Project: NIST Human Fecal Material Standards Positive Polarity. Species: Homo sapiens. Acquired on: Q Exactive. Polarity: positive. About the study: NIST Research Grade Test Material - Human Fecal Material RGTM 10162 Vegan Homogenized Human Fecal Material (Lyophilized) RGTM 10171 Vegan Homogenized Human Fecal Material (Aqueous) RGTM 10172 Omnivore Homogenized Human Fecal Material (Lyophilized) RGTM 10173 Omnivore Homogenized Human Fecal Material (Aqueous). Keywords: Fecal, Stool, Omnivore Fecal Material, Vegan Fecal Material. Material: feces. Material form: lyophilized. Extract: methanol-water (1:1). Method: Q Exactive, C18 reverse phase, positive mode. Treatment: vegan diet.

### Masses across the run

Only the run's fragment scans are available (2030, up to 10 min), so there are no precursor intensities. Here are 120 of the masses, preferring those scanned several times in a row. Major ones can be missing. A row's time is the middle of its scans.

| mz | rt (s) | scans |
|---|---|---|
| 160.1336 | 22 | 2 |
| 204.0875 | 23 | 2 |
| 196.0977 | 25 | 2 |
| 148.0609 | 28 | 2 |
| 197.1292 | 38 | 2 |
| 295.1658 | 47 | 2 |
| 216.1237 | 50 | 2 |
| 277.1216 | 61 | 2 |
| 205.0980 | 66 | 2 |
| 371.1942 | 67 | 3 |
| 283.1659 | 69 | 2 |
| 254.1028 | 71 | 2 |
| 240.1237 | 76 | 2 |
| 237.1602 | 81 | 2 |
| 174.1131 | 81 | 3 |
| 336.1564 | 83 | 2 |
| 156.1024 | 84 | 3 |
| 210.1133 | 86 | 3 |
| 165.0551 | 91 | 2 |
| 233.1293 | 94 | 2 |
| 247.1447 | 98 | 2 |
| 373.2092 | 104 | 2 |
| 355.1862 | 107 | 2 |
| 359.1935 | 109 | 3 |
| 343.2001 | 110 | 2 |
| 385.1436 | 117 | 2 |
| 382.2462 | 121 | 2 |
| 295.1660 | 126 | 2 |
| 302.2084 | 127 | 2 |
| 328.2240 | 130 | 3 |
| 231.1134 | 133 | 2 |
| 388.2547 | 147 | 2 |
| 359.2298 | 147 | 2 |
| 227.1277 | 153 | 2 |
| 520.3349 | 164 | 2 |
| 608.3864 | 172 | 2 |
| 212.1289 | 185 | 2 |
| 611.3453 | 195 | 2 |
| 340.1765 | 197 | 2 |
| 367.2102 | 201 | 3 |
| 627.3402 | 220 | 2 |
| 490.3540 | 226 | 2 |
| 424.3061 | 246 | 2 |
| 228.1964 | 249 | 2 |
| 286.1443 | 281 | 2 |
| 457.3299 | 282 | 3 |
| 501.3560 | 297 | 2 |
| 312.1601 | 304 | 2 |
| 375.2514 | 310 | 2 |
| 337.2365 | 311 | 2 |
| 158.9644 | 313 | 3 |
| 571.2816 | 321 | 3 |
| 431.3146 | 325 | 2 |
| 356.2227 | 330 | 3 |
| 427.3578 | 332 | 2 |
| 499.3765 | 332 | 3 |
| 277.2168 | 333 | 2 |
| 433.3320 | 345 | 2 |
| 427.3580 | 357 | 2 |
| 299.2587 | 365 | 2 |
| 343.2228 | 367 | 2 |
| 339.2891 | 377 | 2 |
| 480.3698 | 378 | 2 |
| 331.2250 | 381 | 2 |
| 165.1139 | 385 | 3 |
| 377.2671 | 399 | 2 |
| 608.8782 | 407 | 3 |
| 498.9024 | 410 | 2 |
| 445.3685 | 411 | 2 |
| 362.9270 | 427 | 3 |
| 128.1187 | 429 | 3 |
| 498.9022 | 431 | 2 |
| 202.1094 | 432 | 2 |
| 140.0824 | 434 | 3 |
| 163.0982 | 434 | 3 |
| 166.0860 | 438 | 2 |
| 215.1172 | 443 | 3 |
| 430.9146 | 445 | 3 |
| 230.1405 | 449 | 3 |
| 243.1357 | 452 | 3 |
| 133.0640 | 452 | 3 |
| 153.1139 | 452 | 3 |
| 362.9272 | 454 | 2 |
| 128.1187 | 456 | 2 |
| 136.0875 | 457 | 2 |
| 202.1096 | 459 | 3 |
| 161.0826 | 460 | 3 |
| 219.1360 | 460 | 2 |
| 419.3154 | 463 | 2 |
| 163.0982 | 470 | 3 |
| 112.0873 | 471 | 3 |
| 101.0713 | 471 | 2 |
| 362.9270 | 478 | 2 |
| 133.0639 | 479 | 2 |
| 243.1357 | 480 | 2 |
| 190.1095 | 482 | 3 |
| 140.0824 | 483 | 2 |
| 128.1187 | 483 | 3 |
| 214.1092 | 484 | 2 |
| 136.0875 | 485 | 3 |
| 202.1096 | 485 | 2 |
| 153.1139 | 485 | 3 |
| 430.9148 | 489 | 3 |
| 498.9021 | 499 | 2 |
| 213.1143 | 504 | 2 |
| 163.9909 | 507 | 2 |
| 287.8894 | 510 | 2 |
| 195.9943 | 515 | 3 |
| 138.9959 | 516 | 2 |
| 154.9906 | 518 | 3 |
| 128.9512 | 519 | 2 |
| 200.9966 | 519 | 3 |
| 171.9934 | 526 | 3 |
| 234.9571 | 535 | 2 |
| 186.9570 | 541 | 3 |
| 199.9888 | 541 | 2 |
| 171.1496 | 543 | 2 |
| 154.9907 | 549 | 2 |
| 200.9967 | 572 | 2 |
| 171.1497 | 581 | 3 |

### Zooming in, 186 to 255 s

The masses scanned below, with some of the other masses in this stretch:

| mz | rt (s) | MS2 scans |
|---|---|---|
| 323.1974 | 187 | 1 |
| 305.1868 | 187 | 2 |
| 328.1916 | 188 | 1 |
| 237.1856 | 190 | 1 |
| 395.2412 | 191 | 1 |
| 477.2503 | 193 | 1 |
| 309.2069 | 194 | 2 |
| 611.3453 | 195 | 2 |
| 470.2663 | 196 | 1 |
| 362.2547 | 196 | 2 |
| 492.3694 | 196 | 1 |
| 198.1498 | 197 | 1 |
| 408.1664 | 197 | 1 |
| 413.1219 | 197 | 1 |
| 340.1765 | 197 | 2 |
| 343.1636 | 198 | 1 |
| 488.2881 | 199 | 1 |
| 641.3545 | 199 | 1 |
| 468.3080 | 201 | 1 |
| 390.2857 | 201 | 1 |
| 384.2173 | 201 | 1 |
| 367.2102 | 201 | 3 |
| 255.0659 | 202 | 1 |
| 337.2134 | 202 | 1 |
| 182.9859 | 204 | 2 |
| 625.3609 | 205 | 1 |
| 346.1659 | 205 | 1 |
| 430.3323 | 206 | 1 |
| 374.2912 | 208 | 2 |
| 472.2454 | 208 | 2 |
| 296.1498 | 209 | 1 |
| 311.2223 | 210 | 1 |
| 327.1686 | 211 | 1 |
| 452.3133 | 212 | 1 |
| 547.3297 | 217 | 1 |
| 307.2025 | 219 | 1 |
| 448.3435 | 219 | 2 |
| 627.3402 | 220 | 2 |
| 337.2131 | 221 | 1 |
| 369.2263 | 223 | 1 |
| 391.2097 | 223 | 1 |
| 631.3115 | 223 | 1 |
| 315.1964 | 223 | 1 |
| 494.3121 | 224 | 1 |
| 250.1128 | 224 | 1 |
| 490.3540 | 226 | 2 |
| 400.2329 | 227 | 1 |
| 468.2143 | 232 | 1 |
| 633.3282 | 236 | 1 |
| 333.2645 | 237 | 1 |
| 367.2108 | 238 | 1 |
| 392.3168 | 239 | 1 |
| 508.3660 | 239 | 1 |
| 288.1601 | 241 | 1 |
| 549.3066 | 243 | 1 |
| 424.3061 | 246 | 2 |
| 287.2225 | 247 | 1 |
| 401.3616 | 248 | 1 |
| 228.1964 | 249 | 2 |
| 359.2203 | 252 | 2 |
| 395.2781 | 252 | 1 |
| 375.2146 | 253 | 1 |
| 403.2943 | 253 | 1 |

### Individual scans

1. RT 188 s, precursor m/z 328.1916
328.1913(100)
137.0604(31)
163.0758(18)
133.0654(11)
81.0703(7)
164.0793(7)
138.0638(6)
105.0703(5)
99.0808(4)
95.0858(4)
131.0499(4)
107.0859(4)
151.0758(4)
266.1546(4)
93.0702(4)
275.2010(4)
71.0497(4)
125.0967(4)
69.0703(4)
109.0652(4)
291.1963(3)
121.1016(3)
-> Tentative composition C20H26NO3+.
Peak formulas, by exact mass: 69.0703 C5H9+; 71.0497 C4H7O+; 81.0703 C6H9+; 93.0702 C7H9+; 95.0858 C7H11+; 99.0808 C6H11O+; 105.0703 C8H9+; 107.0859 C8H11+; 109.0652 C7H9O+; 121.1016 C9H13+; 125.0967 C8H13O+; 131.0499 C9H7O+; 133.0654 C9H9O+; 137.0604 C8H9O2+; 151.0758 C9H11O2+; 163.0758 C10H11O2+; 266.1546 C18H20NO+; 328.1913 C20H26NO3+ precursor

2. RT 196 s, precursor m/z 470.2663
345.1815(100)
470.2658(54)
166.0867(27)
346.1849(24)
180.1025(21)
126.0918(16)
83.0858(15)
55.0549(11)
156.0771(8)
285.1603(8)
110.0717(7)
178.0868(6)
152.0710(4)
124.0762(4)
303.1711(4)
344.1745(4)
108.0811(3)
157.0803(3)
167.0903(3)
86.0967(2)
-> Tentative composition C26H36N3O5+. Possibly formed in the source.
Peak formulas, by exact mass: 55.0549 C4H7+; 83.0858 C6H11+; 110.0717 C5H8N3+; 124.0762 C7H10NO+; 126.0918 C7H12NO+; 152.0710 C8H10NO2+; 156.0771 C6H10N3O2+; 166.0867 C9H12NO2+; 178.0868 C10H12NO2+; 180.1025 C10H14NO2+; 285.1603 C17H21N2O2+; 345.1815 C19H25N2O4+; 470.2658 C26H36N3O5+ precursor

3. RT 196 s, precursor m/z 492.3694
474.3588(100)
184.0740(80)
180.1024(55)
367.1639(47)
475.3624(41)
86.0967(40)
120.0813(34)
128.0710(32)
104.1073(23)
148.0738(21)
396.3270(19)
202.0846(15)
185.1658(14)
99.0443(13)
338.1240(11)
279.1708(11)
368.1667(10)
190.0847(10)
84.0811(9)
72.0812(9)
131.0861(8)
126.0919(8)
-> Precursor loses H2O to 474.3588. By mass alone: 131.0861 C10H11+, 128.0710 C6H10NO2+, 126.0919 C7H12NO+, 120.0813 C8H10N+, 104.1073 C5H14NO+, 99.0443 C5H7O2+, 86.0967 C5H12N+, 84.0811 C5H10N+, 72.0812 C4H10N+. Often a marker: 120.0813 (phenylalanine immonium), 104.1073 (choline); isomers are possible. No confident formula. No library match.

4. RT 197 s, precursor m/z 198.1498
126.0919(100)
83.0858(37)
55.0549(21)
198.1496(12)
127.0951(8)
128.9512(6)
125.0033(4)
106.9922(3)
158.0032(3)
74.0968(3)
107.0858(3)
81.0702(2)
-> Tentative composition C11H20NO2+.
Peak formulas, by exact mass: 55.0549 C4H7+; 83.0858 C6H11+; 126.0919 C7H12NO+; 198.1496 C11H20NO2+ precursor

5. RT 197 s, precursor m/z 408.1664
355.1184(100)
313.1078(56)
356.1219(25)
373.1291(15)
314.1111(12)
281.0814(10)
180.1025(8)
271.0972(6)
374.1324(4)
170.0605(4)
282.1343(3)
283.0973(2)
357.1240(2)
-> [M+NH4]+ of C20H22O8; best candidate, uncertain: COc1cc(CCC(=O)O)cc(-c2cc(CCC(=O)O)cc(OC)c2O)c1O. Likely class: Phenylpropanoic acids.
Peak formulas, by exact mass: 180.1025 C10H14NO2+; 271.0972 C16H15O4+; 281.0814 C17H13O4+; 313.1078 C18H17O5+; 355.1184 C20H19O6+; 373.1291 C20H21O7+
Structure candidates for C20H22O8 [M+NH4]+, most likely first: COc1cc(CCC(=O)O)cc(-c2cc(CCC(=O)O)cc(OC)c2O)c1O, p=64%; something else, p=36%

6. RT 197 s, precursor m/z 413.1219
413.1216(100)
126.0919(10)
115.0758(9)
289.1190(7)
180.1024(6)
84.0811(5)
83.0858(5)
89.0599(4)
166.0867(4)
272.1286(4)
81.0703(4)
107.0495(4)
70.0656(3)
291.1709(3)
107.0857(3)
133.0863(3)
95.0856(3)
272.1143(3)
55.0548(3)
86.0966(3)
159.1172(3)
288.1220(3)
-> Appears at about the same time as scan 5, and together they fit one molecule, C20H22O8, as [M+NH4]+ there and [M+Na]+ here. From this scan alone: By mass alone: 166.0867 C9H12NO2+, 159.1172 C12H15+, 133.0863 C6H13O3+, 126.0919 C7H12NO+, 115.0758 C6H11O2+, 107.0857 C8H11+, 107.0495 C7H7O+, 95.0856 C7H11+, 89.0599 C4H9O2+, 86.0966 C5H12N+, 84.0811 C5H10N+, 83.0858 C6H11+, 81.0703 C6H9+, 70.0656 C4H8N+, 55.0548 C4H7+. Often a marker: 133.0863 (polyethylene glycol unit), 89.0599 (polyethylene glycol unit), 86.0966 (leucine or isoleucine immonium); isomers are possible. No confident formula. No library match.

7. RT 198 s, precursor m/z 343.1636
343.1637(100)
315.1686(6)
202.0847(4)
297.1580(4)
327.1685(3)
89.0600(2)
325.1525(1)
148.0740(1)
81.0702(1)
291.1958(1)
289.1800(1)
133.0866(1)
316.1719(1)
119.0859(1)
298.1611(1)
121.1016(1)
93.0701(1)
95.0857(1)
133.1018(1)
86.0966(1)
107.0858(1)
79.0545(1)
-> C17H24N2NaO4+; most likely C17H24N2O4 as [M+Na]+. No structure assigned.
Peak formulas, by exact mass: 79.0545 C6H7+; 81.0702 C6H9+; 86.0966 C5H12N+; 93.0701 C7H9+; 95.0857 C7H11+; 107.0858 C8H11+; 119.0859 C9H11+; 121.1016 C9H13+; 133.1018 C10H13+; 148.0740 C7H11NNaO+; 202.0847 C10H13NNaO2+; 297.1580 C16H22N2NaO2+; 315.1686 C16H24N2NaO3+; 325.1525 C17H22N2NaO3+; 343.1637 C17H24N2NaO4+ precursor
Structure candidates for C17H24N2O4 [M+Na]+, most likely first: COC(=O)C(Cc1ccccc1)NC(=O)C(CC(C)C)NC=O, p=25%; 5-formamido-6-oxo-6-(4-phenylbutylamino)hexanoic acid, O=CNC(CCCC(=O)O)C(=O)NCCCCc1ccccc1, p=3%; something else, p=72%

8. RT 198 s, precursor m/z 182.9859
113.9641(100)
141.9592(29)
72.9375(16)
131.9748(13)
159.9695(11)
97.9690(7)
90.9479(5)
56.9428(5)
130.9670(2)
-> Reads as inorganic or metal-containing ion.

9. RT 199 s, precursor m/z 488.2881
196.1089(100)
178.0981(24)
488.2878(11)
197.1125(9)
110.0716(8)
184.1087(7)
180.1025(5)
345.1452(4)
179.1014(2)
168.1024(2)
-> By mass alone: 110.0716 C5H8N3+. Tentative formulas, best first: C25H38N5O5+ 0.29. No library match.

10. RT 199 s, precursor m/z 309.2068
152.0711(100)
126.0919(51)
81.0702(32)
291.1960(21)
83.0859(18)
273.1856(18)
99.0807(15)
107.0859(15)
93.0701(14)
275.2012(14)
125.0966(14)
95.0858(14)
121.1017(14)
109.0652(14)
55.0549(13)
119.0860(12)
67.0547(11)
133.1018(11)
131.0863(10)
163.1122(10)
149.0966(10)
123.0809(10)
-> Ion formula C18H29O4+; adduct and structure open.
Peak formulas, by exact mass: 55.0549 C4H7+; 67.0547 C5H7+; 81.0702 C6H9+; 83.0859 C6H11+; 93.0701 C7H9+; 95.0858 C7H11+; 99.0807 C6H11O+; 107.0859 C8H11+; 109.0652 C7H9O+; 119.0860 C9H11+; 121.1017 C9H13+; 123.0809 C8H11O+; 125.0966 C8H13O+; 131.0863 C10H11+; 133.1018 C10H13+; 149.0966 C10H13O+; 163.1122 C11H15O+; 273.1856 C18H25O2+; 291.1960 C18H27O3+

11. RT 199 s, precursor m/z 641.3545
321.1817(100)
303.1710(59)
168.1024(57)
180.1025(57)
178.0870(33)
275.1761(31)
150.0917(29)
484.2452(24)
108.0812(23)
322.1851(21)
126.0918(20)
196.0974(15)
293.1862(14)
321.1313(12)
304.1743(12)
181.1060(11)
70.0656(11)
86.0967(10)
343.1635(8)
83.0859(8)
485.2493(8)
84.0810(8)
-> Appears at about the same time as scan 7, and the two masses fit one molecule, C17H24N2O4, as [M+Na]+ there and [2M+H]+ here. From this scan alone: The ion at 321.1817 would be the monomer if this is a proton-bound dimer. By mass alone: 150.0917 C9H12NO+, 126.0918 C7H12NO+, 108.0812 C7H10N+, 86.0967 C5H12N+, 84.0810 C5H10N+, 83.0859 C6H11+, 70.0656 C4H8N+. No confident formula. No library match.

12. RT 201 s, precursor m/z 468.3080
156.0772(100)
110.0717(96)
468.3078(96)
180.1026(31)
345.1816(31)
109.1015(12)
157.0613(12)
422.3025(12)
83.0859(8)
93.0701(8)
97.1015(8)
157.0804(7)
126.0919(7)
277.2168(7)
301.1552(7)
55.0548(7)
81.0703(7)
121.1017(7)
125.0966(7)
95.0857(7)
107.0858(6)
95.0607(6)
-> C24H42N3O6+; most likely C24H41N3O6 as [M+H]+. No structure assigned.
Peak formulas, by exact mass: 55.0548 C4H7+; 81.0703 C6H9+; 83.0859 C6H11+; 93.0701 C7H9+; 95.0607 C5H7N2+; 95.0857 C7H11+; 97.1015 C7H13+; 107.0858 C8H11+; 109.1015 C8H13+; 110.0717 C5H8N3+; 121.1017 C9H13+; 125.0966 C8H13O+; 126.0919 C7H12NO+; 156.0772 C6H10N3O2+; 157.0613 C6H9N2O3+; 180.1026 C10H14NO2+; 277.2168 C18H29O2+; 422.3025 C23H40N3O4+; 468.3078 C24H42N3O6+ precursor

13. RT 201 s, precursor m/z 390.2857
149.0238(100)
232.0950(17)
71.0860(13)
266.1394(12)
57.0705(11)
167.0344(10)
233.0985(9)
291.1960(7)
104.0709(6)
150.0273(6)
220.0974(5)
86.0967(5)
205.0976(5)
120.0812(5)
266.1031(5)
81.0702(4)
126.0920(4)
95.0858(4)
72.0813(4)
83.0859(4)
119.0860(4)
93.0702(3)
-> Tentative composition C20H40NO6+. The call may need more than this one scan.
Peak formulas, by exact mass: 57.0705 C4H9+; 71.0860 C5H11+; 81.0702 C6H9+; 95.0858 C7H11+; 149.0238 C8H5O3+; 167.0344 C8H7O4+; 291.1960 C18H27O3+

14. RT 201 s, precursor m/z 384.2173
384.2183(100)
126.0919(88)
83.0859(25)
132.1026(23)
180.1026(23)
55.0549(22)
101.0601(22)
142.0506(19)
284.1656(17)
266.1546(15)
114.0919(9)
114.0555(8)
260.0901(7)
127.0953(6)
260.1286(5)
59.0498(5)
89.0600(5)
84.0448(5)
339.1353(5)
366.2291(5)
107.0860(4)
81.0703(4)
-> Tentative composition C23H30NO4+.
Peak formulas, by exact mass: 55.0549 C4H7+; 59.0498 C3H7O+; 81.0703 C6H9+; 83.0859 C6H11+; 84.0448 C4H6NO+; 101.0601 C5H9O2+; 107.0860 C8H11+; 114.0555 C5H8NO2+; 114.0919 C6H12NO+; 126.0919 C7H12NO+; 132.1026 C6H14NO2+; 142.0506 C6H8NO3+; 180.1026 C10H14NO2+; 260.1286 C15H18NO3+; 266.1546 C18H20NO+; 284.1656 C18H22NO2+; 384.2183 C23H30NO4+ precursor

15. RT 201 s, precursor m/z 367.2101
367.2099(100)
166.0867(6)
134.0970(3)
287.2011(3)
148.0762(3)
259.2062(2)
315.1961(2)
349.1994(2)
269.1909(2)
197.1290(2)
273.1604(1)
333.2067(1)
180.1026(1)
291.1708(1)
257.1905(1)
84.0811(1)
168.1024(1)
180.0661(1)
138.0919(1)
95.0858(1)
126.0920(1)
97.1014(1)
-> Precursor loses H2O to 349.1994. By mass alone: 168.1024 C9H14NO2+, 138.0919 C8H12NO+, 134.0970 C9H12N+, 126.0920 C7H12NO+, 97.1014 C7H13+, 95.0858 C7H11+, 84.0811 C5H10N+. No confident formula. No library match.

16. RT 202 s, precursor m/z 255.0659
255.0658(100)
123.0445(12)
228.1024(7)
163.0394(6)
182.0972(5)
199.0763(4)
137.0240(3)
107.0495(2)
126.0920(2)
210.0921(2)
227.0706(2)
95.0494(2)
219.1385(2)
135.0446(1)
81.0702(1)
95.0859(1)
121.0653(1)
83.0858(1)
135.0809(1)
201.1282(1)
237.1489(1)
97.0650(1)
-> [M+H]+ of C15H10O4; a weak lead is Hispidol, O=C1C(=Cc2ccc(O)cc2)Oc2cc(O)ccc21 or something close to it.
Peak formulas, by exact mass: 107.0495 C7H7O+; 123.0445 C7H7O2+; 135.0446 C8H7O2+; 137.0240 C7H5O3+; 163.0394 C9H7O3+; 199.0763 C13H11O2+; 227.0706 C14H11O3+; 255.0658 C15H11O4+ precursor
Structure candidates for C15H10O4 [M+H]+, most likely first: Hispidol, O=C1C(=Cc2ccc(O)cc2)Oc2cc(O)ccc21, p=15%; Daidzein, O=c1c(-c2ccc(O)cc2)coc2cc(O)ccc12, p=3%; something else, p=82%

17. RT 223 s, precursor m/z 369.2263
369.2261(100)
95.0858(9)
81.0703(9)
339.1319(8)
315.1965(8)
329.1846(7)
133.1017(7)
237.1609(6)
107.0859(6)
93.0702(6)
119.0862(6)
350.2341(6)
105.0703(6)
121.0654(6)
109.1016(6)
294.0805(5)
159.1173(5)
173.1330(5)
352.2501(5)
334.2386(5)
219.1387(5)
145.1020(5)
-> Tentatively the lipid FA 18:1;O4 (C18H34O6, [M+Na]+). Another ion of the same compound would help confirm this.
Peak formulas, by exact mass: 81.0703 C6H9+; 93.0702 C7H9+; 95.0858 C7H11+; 105.0703 C8H9+; 107.0859 C8H11+; 109.1016 C8H13+; 119.0862 C9H11+; 121.0654 C8H9O+; 133.1017 C10H13+; 145.1020 C11H13+; 159.1173 C12H15+; 173.1330 C13H17+; 369.2261 C18H34NaO6+ precursor

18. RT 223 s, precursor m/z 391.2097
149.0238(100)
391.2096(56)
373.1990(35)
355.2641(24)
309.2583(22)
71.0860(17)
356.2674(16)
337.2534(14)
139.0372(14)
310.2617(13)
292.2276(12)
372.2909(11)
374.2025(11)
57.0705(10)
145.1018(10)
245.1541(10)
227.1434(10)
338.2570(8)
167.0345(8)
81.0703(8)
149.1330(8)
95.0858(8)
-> Appears at about the same time as scan 17, and the two masses fit one molecule, C18H34O6, as [M+Na]+ there and [M+2Na-H]+ here. Going by this scan only: Tentative composition C20H32NaO6+.
Peak formulas, by exact mass: 57.0705 C4H9+; 71.0860 C5H11+; 81.0703 C6H9+; 95.0858 C7H11+; 139.0372 C5H8NaO3+; 145.1018 C11H13+; 149.0238 C8H5O3+; 149.1330 C11H17+; 167.0345 C8H7O4+; 245.1541 C16H21O2+; 373.1990 C20H30NaO5+; 391.2096 C20H32NaO6+ precursor

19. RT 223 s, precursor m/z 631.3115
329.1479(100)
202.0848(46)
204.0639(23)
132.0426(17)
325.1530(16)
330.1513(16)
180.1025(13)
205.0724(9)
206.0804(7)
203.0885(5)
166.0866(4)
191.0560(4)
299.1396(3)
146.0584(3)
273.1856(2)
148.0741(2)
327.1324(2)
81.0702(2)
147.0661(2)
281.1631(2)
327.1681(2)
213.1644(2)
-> Tentative composition C33H44N4NaO7+.
Peak formulas, by exact mass: 132.0426 C6H7NNaO+; 166.0866 C9H12NO2+; 180.1025 C10H14NO2+; 202.0848 C10H13NNaO2+; 204.0639 C9H11NNaO3+; 325.1530 C17H22N2NaO3+; 329.1479 C16H22N2NaO4+
Structure candidates for C33H44N4O7 [M+Na]+, most likely first: CCC1=C(C)C(Cc2[nH]c(Cc3[nH]c(CC4NC(=O)C(C)=C4CCO)c(C)c3CCC(=O)O)c(CCC(=O)O)c2C)NC1=O, p=25%; something else, p=75%

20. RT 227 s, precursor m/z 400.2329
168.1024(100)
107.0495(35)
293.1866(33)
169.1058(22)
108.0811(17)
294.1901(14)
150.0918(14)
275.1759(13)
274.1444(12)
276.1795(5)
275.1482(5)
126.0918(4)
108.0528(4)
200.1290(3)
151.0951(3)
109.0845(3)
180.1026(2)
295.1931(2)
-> By mass alone: 168.1024 C9H14NO2+, 150.0918 C9H12NO+, 108.0811 C7H10N+, 107.0495 C7H7O+. No confident formula. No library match.

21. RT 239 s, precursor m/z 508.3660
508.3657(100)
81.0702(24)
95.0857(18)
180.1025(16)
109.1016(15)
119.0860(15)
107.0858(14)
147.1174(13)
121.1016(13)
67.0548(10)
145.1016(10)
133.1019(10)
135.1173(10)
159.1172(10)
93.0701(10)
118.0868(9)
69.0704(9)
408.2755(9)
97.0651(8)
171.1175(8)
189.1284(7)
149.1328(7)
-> Tentative composition C29H50NO6+. Another ion of the same compound would help confirm this.
Peak formulas, by exact mass: 67.0548 C5H7+; 69.0704 C5H9+; 81.0702 C6H9+; 93.0701 C7H9+; 95.0857 C7H11+; 97.0651 C6H9O+; 107.0858 C8H11+; 109.1016 C8H13+; 118.0868 C5H12NO2+; 119.0860 C9H11+; 121.1016 C9H13+; 133.1019 C10H13+; 135.1173 C10H15+; 145.1016 C11H13+; 147.1174 C11H15+; 149.1328 C11H17+; 159.1172 C12H15+; 171.1175 C13H15+; 180.1025 C10H14NO2+; 189.1284 C13H17O+; 408.2755 C23H38NO5+; 508.3657 C29H50NO6+ precursor

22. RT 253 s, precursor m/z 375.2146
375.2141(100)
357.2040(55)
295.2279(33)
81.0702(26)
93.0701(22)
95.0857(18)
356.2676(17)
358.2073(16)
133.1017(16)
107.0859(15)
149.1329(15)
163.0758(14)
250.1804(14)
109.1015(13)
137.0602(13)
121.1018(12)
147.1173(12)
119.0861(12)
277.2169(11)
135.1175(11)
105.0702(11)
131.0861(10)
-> Precursor loses H2O to 357.2040. By mass alone: 149.1329 C11H17+, 147.1173 C11H15+, 137.0602 C8H9O2+, 135.1175 C10H15+, 133.1017 C10H13+, 131.0861 C10H11+, 121.1018 C9H13+, 119.0861 C9H11+, 109.1015 C8H13+, 107.0859 C8H11+, 105.0702 C8H9+, 95.0857 C7H11+, 93.0701 C7H9+, 81.0702 C6H9+. No confident formula. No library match.

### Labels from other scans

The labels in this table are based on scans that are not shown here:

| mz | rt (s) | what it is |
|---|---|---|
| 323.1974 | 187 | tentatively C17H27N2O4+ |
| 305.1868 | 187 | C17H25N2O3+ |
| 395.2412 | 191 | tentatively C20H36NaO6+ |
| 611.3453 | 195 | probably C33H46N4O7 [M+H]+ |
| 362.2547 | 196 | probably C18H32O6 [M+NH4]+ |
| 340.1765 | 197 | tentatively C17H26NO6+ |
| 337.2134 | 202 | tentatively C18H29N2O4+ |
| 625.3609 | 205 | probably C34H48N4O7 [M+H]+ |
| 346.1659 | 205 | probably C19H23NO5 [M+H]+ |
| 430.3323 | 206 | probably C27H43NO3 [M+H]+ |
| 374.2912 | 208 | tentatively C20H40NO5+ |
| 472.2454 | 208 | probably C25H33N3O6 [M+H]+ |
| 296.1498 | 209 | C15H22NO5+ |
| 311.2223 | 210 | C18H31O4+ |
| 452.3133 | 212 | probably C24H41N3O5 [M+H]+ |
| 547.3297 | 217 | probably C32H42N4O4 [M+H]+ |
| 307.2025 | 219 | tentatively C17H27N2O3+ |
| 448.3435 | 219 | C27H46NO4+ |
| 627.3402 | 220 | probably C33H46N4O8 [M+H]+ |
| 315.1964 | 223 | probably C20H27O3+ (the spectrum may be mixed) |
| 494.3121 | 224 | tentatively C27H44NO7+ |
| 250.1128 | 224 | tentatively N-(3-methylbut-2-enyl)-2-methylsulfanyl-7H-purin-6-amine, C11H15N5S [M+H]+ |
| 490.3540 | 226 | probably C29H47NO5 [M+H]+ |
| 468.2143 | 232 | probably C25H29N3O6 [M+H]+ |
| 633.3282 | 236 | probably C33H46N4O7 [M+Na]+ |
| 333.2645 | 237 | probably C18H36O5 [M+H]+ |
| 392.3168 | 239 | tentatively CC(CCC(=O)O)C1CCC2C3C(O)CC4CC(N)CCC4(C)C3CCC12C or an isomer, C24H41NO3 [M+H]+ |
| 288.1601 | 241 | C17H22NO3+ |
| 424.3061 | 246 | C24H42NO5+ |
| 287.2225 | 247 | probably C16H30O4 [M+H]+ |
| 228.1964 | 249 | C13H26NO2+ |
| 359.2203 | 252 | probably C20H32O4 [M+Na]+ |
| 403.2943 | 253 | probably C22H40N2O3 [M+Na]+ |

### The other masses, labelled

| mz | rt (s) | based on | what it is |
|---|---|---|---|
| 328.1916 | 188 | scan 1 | tentatively C20H26NO3+ |
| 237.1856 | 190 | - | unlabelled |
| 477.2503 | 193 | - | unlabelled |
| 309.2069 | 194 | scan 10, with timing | probably [M+H-2H2O]+ of the molecule that gives 362.2547 (C18H32O6) |
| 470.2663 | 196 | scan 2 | tentatively C26H36N3O5+ |
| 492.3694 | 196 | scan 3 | unlabelled |
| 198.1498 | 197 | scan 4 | tentatively C11H20NO2+ |
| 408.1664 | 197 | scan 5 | tentatively COc1cc(CCC(=O)O)cc(-c2cc(CCC(=O)O)cc(OC)c2O)c1O, C20H22O8 [M+NH4]+ |
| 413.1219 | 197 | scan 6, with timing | probably [M+Na]+ of the molecule that gives 408.1664 (C20H22O8) |
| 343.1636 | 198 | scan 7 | probably C17H24N2O4 [M+Na]+ |
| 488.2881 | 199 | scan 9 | unlabelled |
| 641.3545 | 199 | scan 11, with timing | probably [2M+H]+ of the molecule that gives 343.1636 (C17H24N2O4) |
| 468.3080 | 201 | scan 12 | probably C24H41N3O6 [M+H]+ |
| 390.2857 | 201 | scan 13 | tentatively C20H40NO6+ |
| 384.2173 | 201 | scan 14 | tentatively C23H30NO4+ |
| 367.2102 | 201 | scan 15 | unlabelled |
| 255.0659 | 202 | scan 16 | tentatively Hispidol or an isomer, C15H10O4 [M+H]+ |
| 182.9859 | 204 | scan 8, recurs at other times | probably an inorganic or metal-containing ion (perhaps background, or a peak's tail) |
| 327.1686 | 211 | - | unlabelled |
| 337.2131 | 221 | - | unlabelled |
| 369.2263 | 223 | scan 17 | tentatively FA 18:1;O4, C18H34O6 [M+Na]+ |
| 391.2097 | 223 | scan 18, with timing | tentatively C20H32NaO6+, though it may just be [M+2Na-H]+ of the molecule that gives 369.2263 (tentatively FA 18:1;O4) |
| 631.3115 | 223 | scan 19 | tentatively C33H44N4NaO7+ |
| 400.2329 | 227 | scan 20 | unlabelled |
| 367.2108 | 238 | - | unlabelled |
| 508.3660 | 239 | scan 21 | tentatively C29H50NO6+ |
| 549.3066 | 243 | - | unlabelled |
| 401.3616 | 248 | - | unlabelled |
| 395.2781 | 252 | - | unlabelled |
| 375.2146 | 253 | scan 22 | unlabelled |

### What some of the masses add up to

- At 196 s, 2 masses probably come from one molecule, C18H32O6: 362.2547 [M+NH4]+ and 309.2069 [M+H-2H2O]+.
- At 197 s, 2 masses probably come from one molecule, tentatively COc1cc(CCC(=O)O)cc(-c2cc(CCC(=O)O)cc(OC)c2O)c1O (C20H22O8): 408.1664 [M+NH4]+ and 413.1219 [M+Na]+.
- At 198 s, 2 masses probably come from one molecule, C17H24N2O4: 343.1636 [M+Na]+ and 641.3545 [2M+H]+.